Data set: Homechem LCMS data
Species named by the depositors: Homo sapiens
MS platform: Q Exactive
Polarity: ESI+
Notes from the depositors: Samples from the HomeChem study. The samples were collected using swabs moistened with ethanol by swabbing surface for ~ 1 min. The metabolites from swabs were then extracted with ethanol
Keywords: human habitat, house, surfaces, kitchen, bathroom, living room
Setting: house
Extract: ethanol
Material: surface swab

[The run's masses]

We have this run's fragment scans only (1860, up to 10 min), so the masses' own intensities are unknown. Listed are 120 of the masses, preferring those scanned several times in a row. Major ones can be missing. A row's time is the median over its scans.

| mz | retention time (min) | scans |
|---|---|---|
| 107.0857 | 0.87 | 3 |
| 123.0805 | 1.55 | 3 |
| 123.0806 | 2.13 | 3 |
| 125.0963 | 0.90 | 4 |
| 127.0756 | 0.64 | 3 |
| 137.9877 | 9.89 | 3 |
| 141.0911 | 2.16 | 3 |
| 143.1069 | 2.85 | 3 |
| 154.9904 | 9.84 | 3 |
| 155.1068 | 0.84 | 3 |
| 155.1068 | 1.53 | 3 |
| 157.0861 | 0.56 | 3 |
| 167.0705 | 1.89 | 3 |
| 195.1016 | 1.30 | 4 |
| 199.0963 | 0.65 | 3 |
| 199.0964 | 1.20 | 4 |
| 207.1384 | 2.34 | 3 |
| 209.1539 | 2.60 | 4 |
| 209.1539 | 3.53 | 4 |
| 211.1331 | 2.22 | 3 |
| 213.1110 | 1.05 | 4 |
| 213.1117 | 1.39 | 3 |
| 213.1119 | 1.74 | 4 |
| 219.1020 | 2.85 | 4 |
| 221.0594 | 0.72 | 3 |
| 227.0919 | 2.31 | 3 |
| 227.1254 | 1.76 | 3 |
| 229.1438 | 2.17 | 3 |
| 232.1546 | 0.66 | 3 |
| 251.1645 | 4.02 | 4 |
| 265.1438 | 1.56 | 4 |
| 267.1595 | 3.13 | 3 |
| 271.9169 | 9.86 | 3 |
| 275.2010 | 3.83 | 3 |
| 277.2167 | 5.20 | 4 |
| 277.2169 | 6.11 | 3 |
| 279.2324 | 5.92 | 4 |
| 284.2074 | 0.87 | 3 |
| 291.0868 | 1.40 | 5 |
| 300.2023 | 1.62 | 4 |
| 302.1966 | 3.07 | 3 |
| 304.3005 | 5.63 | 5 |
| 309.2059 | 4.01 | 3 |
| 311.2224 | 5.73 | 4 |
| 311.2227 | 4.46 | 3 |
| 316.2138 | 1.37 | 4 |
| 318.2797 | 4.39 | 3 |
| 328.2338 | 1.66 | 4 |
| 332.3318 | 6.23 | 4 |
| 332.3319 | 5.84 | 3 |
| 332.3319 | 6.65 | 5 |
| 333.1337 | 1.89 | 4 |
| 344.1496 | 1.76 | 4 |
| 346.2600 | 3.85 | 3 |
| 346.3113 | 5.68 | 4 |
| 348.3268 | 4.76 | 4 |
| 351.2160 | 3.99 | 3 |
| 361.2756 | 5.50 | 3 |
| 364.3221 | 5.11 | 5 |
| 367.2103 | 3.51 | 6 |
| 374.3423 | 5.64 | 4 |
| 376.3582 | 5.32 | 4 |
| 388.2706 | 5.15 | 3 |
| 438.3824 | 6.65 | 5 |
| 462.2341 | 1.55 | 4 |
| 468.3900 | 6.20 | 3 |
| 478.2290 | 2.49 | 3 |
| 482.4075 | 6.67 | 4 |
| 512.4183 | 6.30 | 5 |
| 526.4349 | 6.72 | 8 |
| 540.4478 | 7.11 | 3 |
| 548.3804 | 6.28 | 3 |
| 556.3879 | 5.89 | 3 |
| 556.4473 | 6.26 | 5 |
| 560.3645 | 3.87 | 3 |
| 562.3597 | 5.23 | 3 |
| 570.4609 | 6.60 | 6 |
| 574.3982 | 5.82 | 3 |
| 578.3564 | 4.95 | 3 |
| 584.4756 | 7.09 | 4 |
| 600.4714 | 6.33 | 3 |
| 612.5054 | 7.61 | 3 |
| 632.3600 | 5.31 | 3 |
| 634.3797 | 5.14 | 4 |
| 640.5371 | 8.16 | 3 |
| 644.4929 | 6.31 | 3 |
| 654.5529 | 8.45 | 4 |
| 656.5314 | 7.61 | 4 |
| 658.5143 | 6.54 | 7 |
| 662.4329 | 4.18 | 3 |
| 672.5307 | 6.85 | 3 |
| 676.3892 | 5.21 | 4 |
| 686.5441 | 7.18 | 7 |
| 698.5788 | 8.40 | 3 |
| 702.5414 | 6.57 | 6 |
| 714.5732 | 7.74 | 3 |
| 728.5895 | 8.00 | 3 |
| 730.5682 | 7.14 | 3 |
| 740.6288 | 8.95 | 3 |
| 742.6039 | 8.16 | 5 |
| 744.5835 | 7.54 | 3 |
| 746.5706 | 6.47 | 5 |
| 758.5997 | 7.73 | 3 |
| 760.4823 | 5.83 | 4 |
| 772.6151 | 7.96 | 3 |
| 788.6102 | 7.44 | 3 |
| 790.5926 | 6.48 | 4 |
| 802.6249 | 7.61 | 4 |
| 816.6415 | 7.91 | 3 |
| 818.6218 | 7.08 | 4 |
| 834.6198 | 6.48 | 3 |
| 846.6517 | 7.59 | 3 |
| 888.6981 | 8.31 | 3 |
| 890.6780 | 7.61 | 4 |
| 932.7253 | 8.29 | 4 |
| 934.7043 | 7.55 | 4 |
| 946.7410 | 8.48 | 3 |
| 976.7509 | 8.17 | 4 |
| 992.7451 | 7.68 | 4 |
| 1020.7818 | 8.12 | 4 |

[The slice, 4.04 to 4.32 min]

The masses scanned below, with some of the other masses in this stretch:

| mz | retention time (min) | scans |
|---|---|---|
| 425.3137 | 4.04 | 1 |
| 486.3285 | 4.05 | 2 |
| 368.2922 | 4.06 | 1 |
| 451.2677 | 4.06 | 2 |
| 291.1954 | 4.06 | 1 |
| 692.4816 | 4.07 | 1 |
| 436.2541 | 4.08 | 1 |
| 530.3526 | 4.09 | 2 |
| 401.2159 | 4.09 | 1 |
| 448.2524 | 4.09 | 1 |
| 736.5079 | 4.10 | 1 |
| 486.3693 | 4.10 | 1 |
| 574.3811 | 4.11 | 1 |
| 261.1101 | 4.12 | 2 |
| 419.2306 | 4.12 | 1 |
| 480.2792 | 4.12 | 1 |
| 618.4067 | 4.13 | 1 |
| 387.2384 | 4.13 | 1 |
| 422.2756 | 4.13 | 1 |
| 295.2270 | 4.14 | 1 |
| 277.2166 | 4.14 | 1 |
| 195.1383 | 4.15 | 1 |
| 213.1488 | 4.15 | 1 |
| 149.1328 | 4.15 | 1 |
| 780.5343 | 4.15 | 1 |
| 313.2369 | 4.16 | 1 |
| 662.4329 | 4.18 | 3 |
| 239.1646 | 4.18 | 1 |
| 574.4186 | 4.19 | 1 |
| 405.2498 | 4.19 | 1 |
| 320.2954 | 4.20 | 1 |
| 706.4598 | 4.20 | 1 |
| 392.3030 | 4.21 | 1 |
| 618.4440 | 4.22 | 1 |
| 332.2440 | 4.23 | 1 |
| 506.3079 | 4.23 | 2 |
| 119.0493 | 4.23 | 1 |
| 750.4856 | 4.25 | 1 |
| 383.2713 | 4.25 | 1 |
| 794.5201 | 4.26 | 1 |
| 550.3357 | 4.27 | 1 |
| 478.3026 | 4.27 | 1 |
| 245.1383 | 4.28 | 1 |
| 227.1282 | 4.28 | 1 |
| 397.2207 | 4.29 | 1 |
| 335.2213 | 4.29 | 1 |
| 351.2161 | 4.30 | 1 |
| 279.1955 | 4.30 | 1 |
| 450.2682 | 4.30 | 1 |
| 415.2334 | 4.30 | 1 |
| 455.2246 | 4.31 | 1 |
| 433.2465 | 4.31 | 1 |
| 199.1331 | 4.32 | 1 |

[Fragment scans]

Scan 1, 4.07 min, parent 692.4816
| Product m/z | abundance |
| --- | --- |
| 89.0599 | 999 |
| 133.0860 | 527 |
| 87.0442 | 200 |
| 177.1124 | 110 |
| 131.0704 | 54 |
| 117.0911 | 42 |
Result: Best ion formula, uncertain: C32H70NO14+.
Chance of each structure for C32H66O14 [M+NH4]+:
  CC(CO)OCC(C)OCC(C)OCC(C)OCC(C)OCC(C)OCCOCCOCCOCCOCCOCCOCCO (in silico): 10%
  not listed: 90%
Peak formulas, by exact mass:
  87.0442: C4H7O2+
  89.0599: C4H9O2+
  117.0911: C6H13O2+
  131.0704: C6H11O3+
  133.0860: C6H13O3+
  177.1124: C8H17O4+

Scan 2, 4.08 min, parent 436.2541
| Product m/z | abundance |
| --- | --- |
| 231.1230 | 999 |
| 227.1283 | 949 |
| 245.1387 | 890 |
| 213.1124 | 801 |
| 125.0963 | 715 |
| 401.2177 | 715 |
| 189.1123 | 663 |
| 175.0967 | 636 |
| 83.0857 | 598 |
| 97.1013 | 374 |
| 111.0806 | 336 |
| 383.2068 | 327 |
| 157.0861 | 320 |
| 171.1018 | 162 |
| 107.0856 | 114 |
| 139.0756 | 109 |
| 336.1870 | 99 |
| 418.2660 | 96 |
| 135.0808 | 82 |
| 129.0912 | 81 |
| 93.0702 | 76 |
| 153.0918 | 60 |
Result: Best ion formula, uncertain: C20H38NO9+.
Peak formulas, by exact mass:
  83.0857: C6H11+
  93.0702: C7H9+
  97.1013: C7H13+
  107.0856: C8H11+
  111.0806: C7H11O+
  125.0963: C8H13O+
  129.0912: C7H13O2+
  135.0808: C9H11O+
  139.0756: C8H11O2+
  153.0918: C9H13O2+
  157.0861: C8H13O3+
  171.1018: C9H15O3+
  175.0967: C8H15O4+
  189.1123: C9H17O4+
  213.1124: C11H17O4+
  227.1283: C12H19O4+
  231.1230: C11H19O5+
  245.1387: C12H21O5+
  383.2068: C20H31O7+ (2 H2O + NH3 lost)
  401.2177: C20H33O8+ (H2O + NH3 lost)

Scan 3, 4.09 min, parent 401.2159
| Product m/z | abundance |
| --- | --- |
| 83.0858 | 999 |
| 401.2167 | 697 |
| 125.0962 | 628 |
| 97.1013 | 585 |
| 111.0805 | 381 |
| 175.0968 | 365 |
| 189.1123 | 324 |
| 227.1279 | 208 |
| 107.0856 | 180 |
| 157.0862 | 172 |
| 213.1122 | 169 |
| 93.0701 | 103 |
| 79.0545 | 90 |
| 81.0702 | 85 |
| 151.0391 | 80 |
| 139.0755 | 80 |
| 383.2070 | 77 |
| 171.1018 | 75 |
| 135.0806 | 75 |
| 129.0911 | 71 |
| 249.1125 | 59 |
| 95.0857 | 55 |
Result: Best ion formula, uncertain: C20H33O8+.
Peak formulas, by exact mass:
  79.0545: C6H7+
  81.0702: C6H9+
  83.0858: C6H11+
  93.0701: C7H9+
  95.0857: C7H11+
  97.1013: C7H13+
  107.0856: C8H11+
  111.0805: C7H11O+
  125.0962: C8H13O+
  129.0911: C7H13O2+
  135.0806: C9H11O+
  139.0755: C8H11O2+
  151.0391: C8H7O3+
  157.0862: C8H13O3+
  171.1018: C9H15O3+
  175.0968: C8H15O4+
  189.1123: C9H17O4+
  213.1122: C11H17O4+
  227.1279: C12H19O4+
  383.2070: C20H31O7+ (H2O lost)
  401.2167: C20H33O8+ (precursor)

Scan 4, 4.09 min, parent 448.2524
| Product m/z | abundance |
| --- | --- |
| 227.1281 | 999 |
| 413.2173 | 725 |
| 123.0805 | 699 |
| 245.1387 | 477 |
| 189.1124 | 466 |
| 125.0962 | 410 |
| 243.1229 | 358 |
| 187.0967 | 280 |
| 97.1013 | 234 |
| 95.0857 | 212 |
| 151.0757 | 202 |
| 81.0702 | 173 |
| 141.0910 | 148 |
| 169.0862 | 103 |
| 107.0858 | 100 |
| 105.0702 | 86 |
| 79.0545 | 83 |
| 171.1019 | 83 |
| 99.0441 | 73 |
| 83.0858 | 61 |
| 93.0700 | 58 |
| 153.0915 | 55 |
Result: Best ion formula, uncertain: C21H38NO9+.
Peak formulas, by exact mass:
  79.0545: C6H7+
  81.0702: C6H9+
  83.0858: C6H11+
  93.0700: C7H9+
  95.0857: C7H11+
  97.1013: C7H13+
  99.0441: C5H7O2+
  105.0702: C8H9+
  107.0858: C8H11+
  123.0805: C8H11O+
  125.0962: C8H13O+
  141.0910: C8H13O2+
  151.0757: C9H11O2+
  153.0915: C9H13O2+
  169.0862: C9H13O3+
  171.1019: C9H15O3+
  187.0967: C9H15O4+
  189.1124: C9H17O4+
  227.1281: C12H19O4+
  243.1229: C12H19O5+
  245.1387: C12H21O5+
  413.2173: C21H33O8+ (H2O + NH3 lost)

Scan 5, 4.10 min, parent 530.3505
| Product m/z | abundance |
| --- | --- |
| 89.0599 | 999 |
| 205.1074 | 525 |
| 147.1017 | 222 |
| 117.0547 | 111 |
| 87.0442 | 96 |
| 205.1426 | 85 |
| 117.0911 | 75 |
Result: Best ion formula, uncertain: C28H52NO6S+. This spectrum alone may not be enough to confirm it.
Chance of each structure for C28H48O6S [M+NH4]+:
  CCCCCCCCCCCCCCCCCCCC(=O)OCCc1ccc(OS(=O)(=O)O)cc1 (in silico): 12%
  not listed: 88%
Peak formulas, by exact mass:
  87.0442: C4H7O2+
  117.0547: C5H9O3+
  117.0911: C6H13O2+
  147.1017: C7H15O3+
  205.1074: C9H17O5+

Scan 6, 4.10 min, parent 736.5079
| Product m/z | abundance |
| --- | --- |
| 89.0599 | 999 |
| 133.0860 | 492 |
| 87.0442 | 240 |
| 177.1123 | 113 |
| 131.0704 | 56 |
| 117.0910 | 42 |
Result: Low-mass fragments fit 133.0860 C6H13O3+, 131.0704 C6H11O3+, 89.0599 C4H9O2+, 87.0442 C4H7O2+. Often a marker: 133.0860 (polyethylene glycol unit), 89.0599 (polyethylene glycol unit); isomers are possible.

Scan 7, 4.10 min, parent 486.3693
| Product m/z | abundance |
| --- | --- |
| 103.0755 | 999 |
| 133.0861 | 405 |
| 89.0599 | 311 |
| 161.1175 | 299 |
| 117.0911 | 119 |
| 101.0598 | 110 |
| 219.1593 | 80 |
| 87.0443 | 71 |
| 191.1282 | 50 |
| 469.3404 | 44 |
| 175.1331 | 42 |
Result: Low-mass fragments fit 161.1175 C8H17O3+, 133.0861 C6H13O3+, 117.0911 C6H13O2+, 103.0755 C5H11O2+, 101.0598 C5H9O2+, 89.0599 C4H9O2+, 87.0443 C4H7O2+. Often a marker: 133.0861 (polyethylene glycol unit), 89.0599 (polyethylene glycol unit); isomers are possible.

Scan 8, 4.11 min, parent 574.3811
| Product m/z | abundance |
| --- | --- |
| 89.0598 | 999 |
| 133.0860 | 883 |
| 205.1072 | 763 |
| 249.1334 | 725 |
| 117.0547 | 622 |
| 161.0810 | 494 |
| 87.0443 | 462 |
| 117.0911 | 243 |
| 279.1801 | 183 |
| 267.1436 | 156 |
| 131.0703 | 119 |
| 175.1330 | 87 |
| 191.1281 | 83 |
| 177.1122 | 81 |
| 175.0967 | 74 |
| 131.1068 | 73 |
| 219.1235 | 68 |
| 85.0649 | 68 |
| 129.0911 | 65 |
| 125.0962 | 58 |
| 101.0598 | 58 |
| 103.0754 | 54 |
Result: Ion C26H56NO12+, likely [M+NH4]+ of C26H52O12; structure open.
Peak formulas, by exact mass:
  85.0649: C5H9O+
  87.0443: C4H7O2+
  89.0598: C4H9O2+
  101.0598: C5H9O2+
  103.0754: C5H11O2+
  117.0547: C5H9O3+
  117.0911: C6H13O2+
  125.0962: C8H13O+
  129.0911: C7H13O2+
  131.0703: C6H11O3+
  131.1068: C7H15O2+
  133.0860: C6H13O3+
  161.0810: C7H13O4+
  175.0967: C8H15O4+
  175.1330: C9H19O3+
  177.1122: C8H17O4+
  191.1281: C9H19O4+
  205.1072: C9H17O5+
  219.1235: C10H19O5+
  249.1334: C11H21O6+
  267.1436: C11H23O7+
  279.1801: C13H27O6+

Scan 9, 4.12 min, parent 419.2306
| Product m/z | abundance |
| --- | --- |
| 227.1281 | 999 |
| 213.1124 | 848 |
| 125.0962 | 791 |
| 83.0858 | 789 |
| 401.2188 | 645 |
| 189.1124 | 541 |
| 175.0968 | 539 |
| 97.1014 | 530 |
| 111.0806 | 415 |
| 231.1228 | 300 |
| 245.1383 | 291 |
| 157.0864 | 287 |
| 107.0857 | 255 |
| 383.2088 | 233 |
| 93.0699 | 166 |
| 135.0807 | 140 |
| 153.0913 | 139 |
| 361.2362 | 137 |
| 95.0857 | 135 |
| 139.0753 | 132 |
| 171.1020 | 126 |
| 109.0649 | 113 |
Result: Ranked ion formulas (unconfirmed): C21H31N4O5+ 0.18. Neutral losses: H2O to 401.2188, 2 H2O to 383.2088. Low-mass fragments fit 171.1020 C9H15O3+, 157.0864 C8H13O3+, 153.0913 C9H13O2+, 135.0807 C9H11O+, 125.0962 C8H13O+, 111.0806 C7H11O+, 109.0649 C7H9O+, 107.0857 C8H11+, 97.1014 C7H13+, 95.0857 C7H11+, 93.0699 C7H9+, 83.0858 C6H11+.

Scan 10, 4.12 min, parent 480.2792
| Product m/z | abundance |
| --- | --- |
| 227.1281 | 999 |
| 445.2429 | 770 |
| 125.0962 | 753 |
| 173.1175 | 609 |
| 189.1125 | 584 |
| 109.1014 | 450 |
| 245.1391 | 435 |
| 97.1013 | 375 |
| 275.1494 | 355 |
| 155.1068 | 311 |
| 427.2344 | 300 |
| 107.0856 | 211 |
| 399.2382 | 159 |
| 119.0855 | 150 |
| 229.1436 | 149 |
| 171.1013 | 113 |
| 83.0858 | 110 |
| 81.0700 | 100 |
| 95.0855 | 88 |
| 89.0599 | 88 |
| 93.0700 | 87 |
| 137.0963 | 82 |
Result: Best ion formula, uncertain: C22H42NO10+.
Peak formulas, by exact mass:
  81.0700: C6H9+
  83.0858: C6H11+
  89.0599: C4H9O2+
  93.0700: C7H9+
  95.0855: C7H11+
  97.1013: C7H13+
  107.0856: C8H11+
  109.1014: C8H13+
  119.0855: C9H11+
  125.0962: C8H13O+
  137.0963: C9H13O+
  155.1068: C9H15O2+
  171.1013: C9H15O3+
  173.1175: C9H17O3+
  189.1125: C9H17O4+
  227.1281: C12H19O4+
  229.1436: C12H21O4+
  245.1391: C12H21O5+
  275.1494: C13H23O6+
  399.2382: C21H35O7+
  427.2344: C22H35O8+ (2 H2O + NH3 lost)
  445.2429: C22H37O9+ (H2O + NH3 lost)

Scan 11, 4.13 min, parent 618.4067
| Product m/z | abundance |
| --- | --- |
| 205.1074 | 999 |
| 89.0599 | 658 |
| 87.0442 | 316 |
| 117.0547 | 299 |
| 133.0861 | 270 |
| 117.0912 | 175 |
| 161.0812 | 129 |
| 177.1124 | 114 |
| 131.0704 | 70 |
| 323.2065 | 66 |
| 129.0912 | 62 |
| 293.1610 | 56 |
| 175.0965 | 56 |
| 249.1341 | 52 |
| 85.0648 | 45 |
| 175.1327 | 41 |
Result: Ion C28H60NO13+, likely [M+NH4]+ of C28H56O13; structure open. Class: Carboxylic acids and derivatives.
Chance of each structure for C28H56O13 [M+NH4]+:
  COCCOCCOCCOCCOCCOCCOCCOCCOCCOCCOCCC(=O)OC(C)(C)C: 7%
  CCOC(=O)CCOCCOCCOCCOCCOCCOCCOCCOCCOCCOCCOC(C)C: 3%
  not listed: 90%
Peak formulas, by exact mass:
  85.0648: C5H9O+
  87.0442: C4H7O2+
  89.0599: C4H9O2+
  117.0547: C5H9O3+
  117.0912: C6H13O2+
  129.0912: C7H13O2+
  131.0704: C6H11O3+
  133.0861: C6H13O3+
  161.0812: C7H13O4+
  175.0965: C8H15O4+
  175.1327: C9H19O3+
  177.1124: C8H17O4+
  205.1074: C9H17O5+
  249.1341: C11H21O6+
  323.2065: C15H31O7+

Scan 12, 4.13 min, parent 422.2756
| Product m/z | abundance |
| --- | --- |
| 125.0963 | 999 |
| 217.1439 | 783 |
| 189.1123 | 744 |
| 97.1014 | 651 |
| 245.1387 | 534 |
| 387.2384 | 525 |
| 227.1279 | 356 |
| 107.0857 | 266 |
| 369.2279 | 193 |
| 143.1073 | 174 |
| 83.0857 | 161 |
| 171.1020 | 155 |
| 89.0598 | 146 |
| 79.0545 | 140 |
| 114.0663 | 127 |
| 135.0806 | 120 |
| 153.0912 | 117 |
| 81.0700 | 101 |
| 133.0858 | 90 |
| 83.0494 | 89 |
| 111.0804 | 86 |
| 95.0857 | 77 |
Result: Best ion formula, uncertain: C20H40NO8+.
Peak formulas, by exact mass:
  79.0545: C6H7+
  81.0700: C6H9+
  83.0494: C5H7O+
  83.0857: C6H11+
  89.0598: C4H9O2+
  95.0857: C7H11+
  97.1014: C7H13+
  107.0857: C8H11+
  111.0804: C7H11O+
  125.0963: C8H13O+
  133.0858: C6H13O3+
  135.0806: C9H11O+
  143.1073: C8H15O2+
  153.0912: C9H13O2+
  171.1020: C9H15O3+
  189.1123: C9H17O4+
  217.1439: C11H21O4+
  227.1279: C12H19O4+
  245.1387: C12H21O5+
  369.2279: C20H33O6+ (2 H2O + NH3 lost)
  387.2384: C20H35O7+ (H2O + NH3 lost)

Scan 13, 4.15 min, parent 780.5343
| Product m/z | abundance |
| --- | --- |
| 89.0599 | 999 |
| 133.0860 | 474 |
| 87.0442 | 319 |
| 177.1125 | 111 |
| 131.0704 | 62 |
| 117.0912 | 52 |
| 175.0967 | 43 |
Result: Best ion formula, uncertain: C36H78NO16+.
Peak formulas, by exact mass:
  87.0442: C4H7O2+
  89.0599: C4H9O2+
  117.0912: C6H13O2+
  131.0704: C6H11O3+
  133.0860: C6H13O3+
  175.0967: C8H15O4+
  177.1125: C8H17O4+

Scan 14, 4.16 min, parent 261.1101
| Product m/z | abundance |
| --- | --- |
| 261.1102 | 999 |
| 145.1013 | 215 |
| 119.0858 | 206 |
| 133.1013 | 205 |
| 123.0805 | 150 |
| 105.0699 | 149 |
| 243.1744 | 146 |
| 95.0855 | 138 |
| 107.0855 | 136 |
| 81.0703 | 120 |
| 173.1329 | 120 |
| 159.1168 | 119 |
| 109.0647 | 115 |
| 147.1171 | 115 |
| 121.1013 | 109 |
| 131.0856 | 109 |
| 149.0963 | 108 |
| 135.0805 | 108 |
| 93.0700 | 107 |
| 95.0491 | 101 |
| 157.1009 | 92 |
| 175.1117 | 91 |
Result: Ion C13H18NaO4+, likely [M+Na]+ of C13H18O4; structure open.
Peak formulas, by exact mass:
  81.0703: C6H9+
  93.0700: C7H9+
  95.0491: C6H7O+
  95.0855: C7H11+
  105.0699: C8H9+
  107.0855: C8H11+
  109.0647: C7H9O+
  119.0858: C9H11+
  121.1013: C9H13+
  123.0805: C8H11O+
  131.0856: C10H11+
  133.1013: C10H13+
  135.0805: C9H11O+
  145.1013: C11H13+
  147.1171: C11H15+
  149.0963: C10H13O+
  157.1009: C12H13+
  159.1168: C12H15+
  175.1117: C12H15O+ (CH3NaO3 lost)
  261.1102: C13H18NaO4+ (precursor)

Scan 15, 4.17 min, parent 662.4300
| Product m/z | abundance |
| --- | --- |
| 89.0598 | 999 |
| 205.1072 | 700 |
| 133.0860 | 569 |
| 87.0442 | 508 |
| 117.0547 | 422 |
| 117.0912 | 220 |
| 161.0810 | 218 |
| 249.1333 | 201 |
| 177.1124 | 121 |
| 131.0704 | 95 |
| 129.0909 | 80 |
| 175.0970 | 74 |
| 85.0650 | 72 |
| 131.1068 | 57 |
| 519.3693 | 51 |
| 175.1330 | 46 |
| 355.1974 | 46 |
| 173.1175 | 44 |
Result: Best ion formula, uncertain: C30H64NO14+. A better scan would help confirm this.
Peak formulas, by exact mass:
  85.0650: C5H9O+
  87.0442: C4H7O2+
  89.0598: C4H9O2+
  117.0547: C5H9O3+
  117.0912: C6H13O2+
  129.0909: C7H13O2+
  131.0704: C6H11O3+
  131.1068: C7H15O2+
  133.0860: C6H13O3+
  161.0810: C7H13O4+
  173.1175: C9H17O3+
  175.0970: C8H15O4+
  175.1330: C9H19O3+
  177.1124: C8H17O4+
  205.1072: C9H17O5+
  249.1333: C11H21O6+
  355.1974: C15H31O9+

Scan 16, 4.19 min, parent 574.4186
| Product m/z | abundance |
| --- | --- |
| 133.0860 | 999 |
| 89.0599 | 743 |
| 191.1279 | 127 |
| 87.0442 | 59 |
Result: Ion C27H60NO11+, likely [M+NH4]+ of C27H56O11; structure open. Class: Organooxygen compounds.
Chance of each structure for C27H56O11 [M+NH4]+:
  CC(CO)OCC(C)OCC(C)OCC(C)OCC(C)OCC(C)OCC(C)OCCOCCOCCO (in silico): 14%
  not listed: 86%
Peak formulas, by exact mass:
  87.0442: C4H7O2+
  89.0599: C4H9O2+
  133.0860: C6H13O3+
  191.1279: C9H19O4+

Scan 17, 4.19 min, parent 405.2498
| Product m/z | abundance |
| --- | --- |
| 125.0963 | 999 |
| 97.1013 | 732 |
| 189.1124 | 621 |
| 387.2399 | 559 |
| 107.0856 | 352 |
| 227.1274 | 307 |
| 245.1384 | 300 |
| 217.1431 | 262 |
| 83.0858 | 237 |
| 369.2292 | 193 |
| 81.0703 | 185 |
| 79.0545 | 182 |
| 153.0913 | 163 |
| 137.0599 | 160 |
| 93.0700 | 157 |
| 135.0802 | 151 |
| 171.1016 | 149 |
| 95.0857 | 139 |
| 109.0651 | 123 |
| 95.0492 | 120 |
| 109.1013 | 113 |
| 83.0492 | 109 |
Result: Best ion formula, uncertain: C20H37O8+.
Peak formulas, by exact mass:
  79.0545: C6H7+
  81.0703: C6H9+
  83.0492: C5H7O+
  83.0858: C6H11+
  93.0700: C7H9+
  95.0492: C6H7O+
  95.0857: C7H11+
  97.1013: C7H13+
  107.0856: C8H11+
  109.0651: C7H9O+
  109.1013: C8H13+
  125.0963: C8H13O+
  135.0802: C9H11O+
  137.0599: C8H9O2+
  153.0913: C9H13O2+
  171.1016: C9H15O3+
  189.1124: C9H17O4+
  217.1431: C11H21O4+
  227.1274: C12H19O4+
  245.1384: C12H21O5+

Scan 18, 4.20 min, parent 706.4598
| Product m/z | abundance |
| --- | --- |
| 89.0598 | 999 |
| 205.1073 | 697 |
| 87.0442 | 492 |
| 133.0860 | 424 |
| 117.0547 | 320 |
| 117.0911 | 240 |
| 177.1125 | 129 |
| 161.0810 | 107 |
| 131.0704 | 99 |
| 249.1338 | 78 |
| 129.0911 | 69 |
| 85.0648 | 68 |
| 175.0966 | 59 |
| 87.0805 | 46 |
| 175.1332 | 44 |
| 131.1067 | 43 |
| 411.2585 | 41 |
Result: Ranked ion formulas (unconfirmed): C32H68NO15+ 0.44. Low-mass fragments fit 161.0810 C7H13O4+, 133.0860 C6H13O3+, 131.0704 C6H11O3+, 129.0911 C7H13O2+, 117.0911 C6H13O2+, 117.0547 C5H9O3+, 89.0598 C4H9O2+, 87.0442 C4H7O2+, 85.0648 C5H9O+. Often a marker: 133.0860 (polyethylene glycol unit), 89.0598 (polyethylene glycol unit); isomers are possible.

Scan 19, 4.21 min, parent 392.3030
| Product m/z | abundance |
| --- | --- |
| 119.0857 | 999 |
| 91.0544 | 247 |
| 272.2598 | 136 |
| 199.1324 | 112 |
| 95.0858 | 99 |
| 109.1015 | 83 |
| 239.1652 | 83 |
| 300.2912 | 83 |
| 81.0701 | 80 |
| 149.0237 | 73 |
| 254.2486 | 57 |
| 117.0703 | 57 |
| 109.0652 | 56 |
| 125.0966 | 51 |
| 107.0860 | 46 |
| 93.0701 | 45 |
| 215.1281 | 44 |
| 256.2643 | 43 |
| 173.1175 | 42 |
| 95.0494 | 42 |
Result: Low-mass fragments fit 125.0966 C8H13O+, 119.0857 C9H11+, 117.0703 C9H9+, 109.1015 C8H13+, 109.0652 C7H9O+, 95.0858 C7H11+, 91.0544 C7H7+, 81.0701 C6H9+. Often a marker: 91.0544 (benzyl or tropylium); isomers are possible.

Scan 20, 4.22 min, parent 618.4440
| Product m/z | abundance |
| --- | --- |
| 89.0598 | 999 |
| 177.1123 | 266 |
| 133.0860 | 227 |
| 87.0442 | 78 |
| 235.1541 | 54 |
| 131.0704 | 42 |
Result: Ion C29H64NO12+, likely [M+NH4]+ of C29H60O12; structure open.
Chance of each structure for C29H60O12 [M+NH4]+:
  CC(CO)OCC(C)OCC(C)OCC(C)OCC(C)OCC(C)OCC(C)OCCOCCOCCOCCO (in silico): 10%
  not listed: 90%
Peak formulas, by exact mass:
  87.0442: C4H7O2+
  89.0598: C4H9O2+
  131.0704: C6H11O3+
  133.0860: C6H13O3+
  177.1123: C8H17O4+
  235.1541: C11H23O5+

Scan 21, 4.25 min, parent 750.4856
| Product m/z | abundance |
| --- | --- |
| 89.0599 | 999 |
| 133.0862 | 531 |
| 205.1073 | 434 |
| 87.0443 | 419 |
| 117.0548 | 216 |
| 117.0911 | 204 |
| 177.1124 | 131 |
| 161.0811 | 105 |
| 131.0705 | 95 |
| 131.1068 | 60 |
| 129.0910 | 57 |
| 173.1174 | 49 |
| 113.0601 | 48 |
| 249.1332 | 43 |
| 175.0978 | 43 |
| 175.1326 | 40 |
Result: Ranked ion formulas (unconfirmed): C34H72NO16+ 0.52. Top candidate: [M+NH4]+ of C34H68O16. Under C34H72NO16+: assigned product ions: 249.1332 C11H21O6+, 205.1073 C9H17O5+, 177.1124 C8H17O4+, 175.1326 C9H19O3+, 173.1174 C9H17O3+, 161.0811 C7H13O4+, 133.0862 C6H13O3+, 131.1068 C7H15O2+, 131.0705 C6H11O3+, 129.0910 C7H13O2+, 117.0911 C6H13O2+, 117.0548 C5H9O3+, 113.0601 C6H9O2+, 89.0599 C4H9O2+, 87.0443 C4H7O2+.

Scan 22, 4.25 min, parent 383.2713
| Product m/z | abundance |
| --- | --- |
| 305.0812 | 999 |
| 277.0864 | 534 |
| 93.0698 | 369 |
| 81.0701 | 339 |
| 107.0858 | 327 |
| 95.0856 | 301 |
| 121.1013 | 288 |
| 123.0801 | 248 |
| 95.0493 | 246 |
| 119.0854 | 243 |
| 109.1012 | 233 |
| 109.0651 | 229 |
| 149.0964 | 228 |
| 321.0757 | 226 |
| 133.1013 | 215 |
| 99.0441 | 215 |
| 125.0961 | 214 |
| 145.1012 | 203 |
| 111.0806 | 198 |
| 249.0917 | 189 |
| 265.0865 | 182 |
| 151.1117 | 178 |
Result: Best ion formula, uncertain: C24H35N2O2+. A better scan would help confirm this.
Peak formulas, by exact mass:
  81.0701: C6H9+
  93.0698: C7H9+
  95.0493: C6H7O+
  95.0856: C7H11+
  99.0441: C5H7O2+
  107.0858: C8H11+
  109.0651: C7H9O+
  109.1012: C8H13+
  111.0806: C7H11O+
  119.0854: C9H11+
  121.1013: C9H13+
  123.0801: C8H11O+
  125.0961: C8H13O+
  133.1013: C10H13+
  145.1012: C11H13+
  149.0964: C10H13O+
  151.1117: C10H15O+

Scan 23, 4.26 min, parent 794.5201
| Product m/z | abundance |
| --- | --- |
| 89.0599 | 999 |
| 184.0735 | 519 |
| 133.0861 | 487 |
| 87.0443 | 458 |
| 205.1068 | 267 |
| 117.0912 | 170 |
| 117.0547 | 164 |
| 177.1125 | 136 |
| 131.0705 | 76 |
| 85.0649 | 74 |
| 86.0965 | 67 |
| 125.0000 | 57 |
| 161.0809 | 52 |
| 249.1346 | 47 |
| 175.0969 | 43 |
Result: Low-mass fragments fit 133.0861 C6H13O3+, 131.0705 C6H11O3+, 117.0912 C6H13O2+, 117.0547 C5H9O3+, 89.0599 C4H9O2+, 87.0443 C4H7O2+, 86.0965 C5H12N+, 85.0649 C5H9O+. Often a marker: 133.0861 (polyethylene glycol unit), 89.0599 (polyethylene glycol unit); isomers are possible.

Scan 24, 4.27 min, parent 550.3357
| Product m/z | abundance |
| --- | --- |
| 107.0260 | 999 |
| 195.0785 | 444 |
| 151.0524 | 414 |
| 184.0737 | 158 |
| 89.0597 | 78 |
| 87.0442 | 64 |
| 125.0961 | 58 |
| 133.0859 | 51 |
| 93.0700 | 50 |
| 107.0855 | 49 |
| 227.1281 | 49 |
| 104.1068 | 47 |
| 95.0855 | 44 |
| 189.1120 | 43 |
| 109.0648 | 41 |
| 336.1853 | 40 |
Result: Best ion formula, uncertain: C26H44N7O6+. This spectrum alone may not be enough to confirm it. Much of the strong signal is not assigned to this ion.

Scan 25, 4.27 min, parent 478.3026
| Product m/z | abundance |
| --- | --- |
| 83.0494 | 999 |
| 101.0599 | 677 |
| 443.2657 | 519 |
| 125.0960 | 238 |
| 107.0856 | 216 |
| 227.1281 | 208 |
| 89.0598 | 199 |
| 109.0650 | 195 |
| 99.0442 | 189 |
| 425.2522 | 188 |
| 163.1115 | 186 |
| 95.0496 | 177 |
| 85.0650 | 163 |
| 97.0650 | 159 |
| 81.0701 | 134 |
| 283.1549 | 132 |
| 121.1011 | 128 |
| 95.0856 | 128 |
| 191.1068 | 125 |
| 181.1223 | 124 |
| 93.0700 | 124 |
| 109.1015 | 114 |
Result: Best ion formula, uncertain: C23H44NO9+.
Peak formulas, by exact mass:
  81.0701: C6H9+
  83.0494: C5H7O+
  85.0650: C5H9O+
  89.0598: C4H9O2+
  93.0700: C7H9+
  95.0496: C6H7O+
  95.0856: C7H11+
  97.0650: C6H9O+
  99.0442: C5H7O2+
  101.0599: C5H9O2+
  107.0856: C8H11+
  109.0650: C7H9O+
  109.1015: C8H13+
  121.1011: C9H13+
  125.0960: C8H13O+
  163.1115: C11H15O+
  181.1223: C11H17O2+
  191.1068: C12H15O2+
  227.1281: C12H19O4+
  443.2657: C23H39O8+ (H2O + NH3 lost)

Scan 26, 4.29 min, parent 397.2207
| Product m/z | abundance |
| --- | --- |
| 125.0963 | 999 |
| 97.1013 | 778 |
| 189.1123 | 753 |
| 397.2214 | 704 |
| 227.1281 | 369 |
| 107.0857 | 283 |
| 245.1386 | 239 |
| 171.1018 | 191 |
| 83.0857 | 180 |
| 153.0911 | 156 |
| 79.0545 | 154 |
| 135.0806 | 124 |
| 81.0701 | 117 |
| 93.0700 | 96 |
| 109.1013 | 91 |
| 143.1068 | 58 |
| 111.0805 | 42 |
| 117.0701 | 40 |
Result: Best ion formula, uncertain: C19H34NaO7+. This ion alone may not settle the call.
Peak formulas, by exact mass:
  79.0545: C6H7+
  81.0701: C6H9+
  83.0857: C6H11+
  93.0700: C7H9+
  97.1013: C7H13+
  107.0857: C8H11+
  109.1013: C8H13+
  111.0805: C7H11O+
  117.0701: C9H9+
  125.0963: C8H13O+
  135.0806: C9H11O+
  143.1068: C8H15O2+
  153.0911: C9H13O2+
  171.1018: C9H15O3+
  189.1123: C9H17O4+
  227.1281: C12H19O4+
  245.1386: C12H21O5+
  397.2214: C19H34NaO7+ (precursor)

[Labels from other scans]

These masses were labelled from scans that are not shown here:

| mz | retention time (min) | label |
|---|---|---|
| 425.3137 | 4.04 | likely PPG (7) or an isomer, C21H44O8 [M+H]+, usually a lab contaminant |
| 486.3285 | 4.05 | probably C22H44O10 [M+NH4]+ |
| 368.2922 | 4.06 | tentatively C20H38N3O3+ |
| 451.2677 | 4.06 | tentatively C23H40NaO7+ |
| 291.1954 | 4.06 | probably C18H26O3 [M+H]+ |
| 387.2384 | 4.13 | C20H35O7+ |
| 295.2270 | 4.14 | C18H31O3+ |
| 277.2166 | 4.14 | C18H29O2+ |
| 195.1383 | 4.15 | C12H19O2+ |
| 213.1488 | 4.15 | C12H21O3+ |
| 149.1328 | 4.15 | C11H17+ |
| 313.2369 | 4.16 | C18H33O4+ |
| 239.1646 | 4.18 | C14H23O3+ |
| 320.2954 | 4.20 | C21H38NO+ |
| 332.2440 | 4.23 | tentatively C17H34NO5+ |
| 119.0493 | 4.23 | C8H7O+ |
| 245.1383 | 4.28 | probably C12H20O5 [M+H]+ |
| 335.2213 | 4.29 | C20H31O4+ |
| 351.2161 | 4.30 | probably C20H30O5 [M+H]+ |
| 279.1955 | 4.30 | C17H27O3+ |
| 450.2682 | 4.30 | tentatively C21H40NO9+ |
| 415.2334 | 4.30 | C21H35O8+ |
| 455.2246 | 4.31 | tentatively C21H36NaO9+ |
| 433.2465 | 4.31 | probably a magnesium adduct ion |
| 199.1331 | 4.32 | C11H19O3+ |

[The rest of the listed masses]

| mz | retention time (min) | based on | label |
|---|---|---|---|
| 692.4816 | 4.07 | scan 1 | tentatively C32H70NO14+, in a PEG-type series, so probably a contaminant |
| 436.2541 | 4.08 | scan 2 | tentatively C20H38NO9+ |
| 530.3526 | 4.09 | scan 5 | tentatively C28H52NO6S+ |
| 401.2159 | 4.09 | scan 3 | tentatively C20H33O8+ |
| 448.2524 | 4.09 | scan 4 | tentatively C21H38NO9+ |
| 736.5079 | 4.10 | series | probably an ethoxylated polymer, one of a series 44.026 Da apart in neutral mass |
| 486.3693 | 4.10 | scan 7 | unknown |
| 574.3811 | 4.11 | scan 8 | probably C26H52O12 [M+NH4]+, in a PEG-type series, so probably a contaminant |
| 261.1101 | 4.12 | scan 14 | probably C13H18O4 [M+Na]+ |
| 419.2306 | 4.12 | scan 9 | unknown |
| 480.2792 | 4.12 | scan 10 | tentatively C22H42NO10+ |
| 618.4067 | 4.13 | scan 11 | probably C28H56O13 [M+NH4]+, in a PEG-type series, so probably a contaminant |
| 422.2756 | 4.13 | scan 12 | tentatively C20H40NO8+ |
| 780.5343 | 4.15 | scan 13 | tentatively C36H78NO16+, in a PEG-type series, so probably a contaminant |
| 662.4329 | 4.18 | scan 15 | tentatively C30H64NO14+, in a PEG-type series, so probably a contaminant |
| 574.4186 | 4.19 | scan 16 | probably C27H56O11 [M+NH4]+ |
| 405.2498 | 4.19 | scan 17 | tentatively C20H37O8+ |
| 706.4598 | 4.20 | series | probably an ethoxylated polymer, one of a series 44.026 Da apart in neutral mass |
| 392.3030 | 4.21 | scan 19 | unknown |
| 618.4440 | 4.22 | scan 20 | probably C29H60O12 [M+NH4]+ |
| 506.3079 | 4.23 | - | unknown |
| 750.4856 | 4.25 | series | probably an ethoxylated polymer, one of a series 44.026 Da apart in neutral mass |
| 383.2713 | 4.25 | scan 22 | tentatively C24H35N2O2+ |
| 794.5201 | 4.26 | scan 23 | unknown |
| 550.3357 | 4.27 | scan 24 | tentatively C26H44N7O6+ (the spectrum may be mixed) |
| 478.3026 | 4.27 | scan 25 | tentatively C23H44NO9+ |
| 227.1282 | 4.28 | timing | probably [M+H-H2O]+ of the molecule that gives 245.1383 (C12H20O5) |
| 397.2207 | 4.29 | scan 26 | tentatively C19H34NaO7+ |

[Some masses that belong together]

- At 4.28 min, 2 masses probably come from one molecule, C12H20O5: 245.1383 [M+H]+ and 227.1282 [M+H-H2O]+.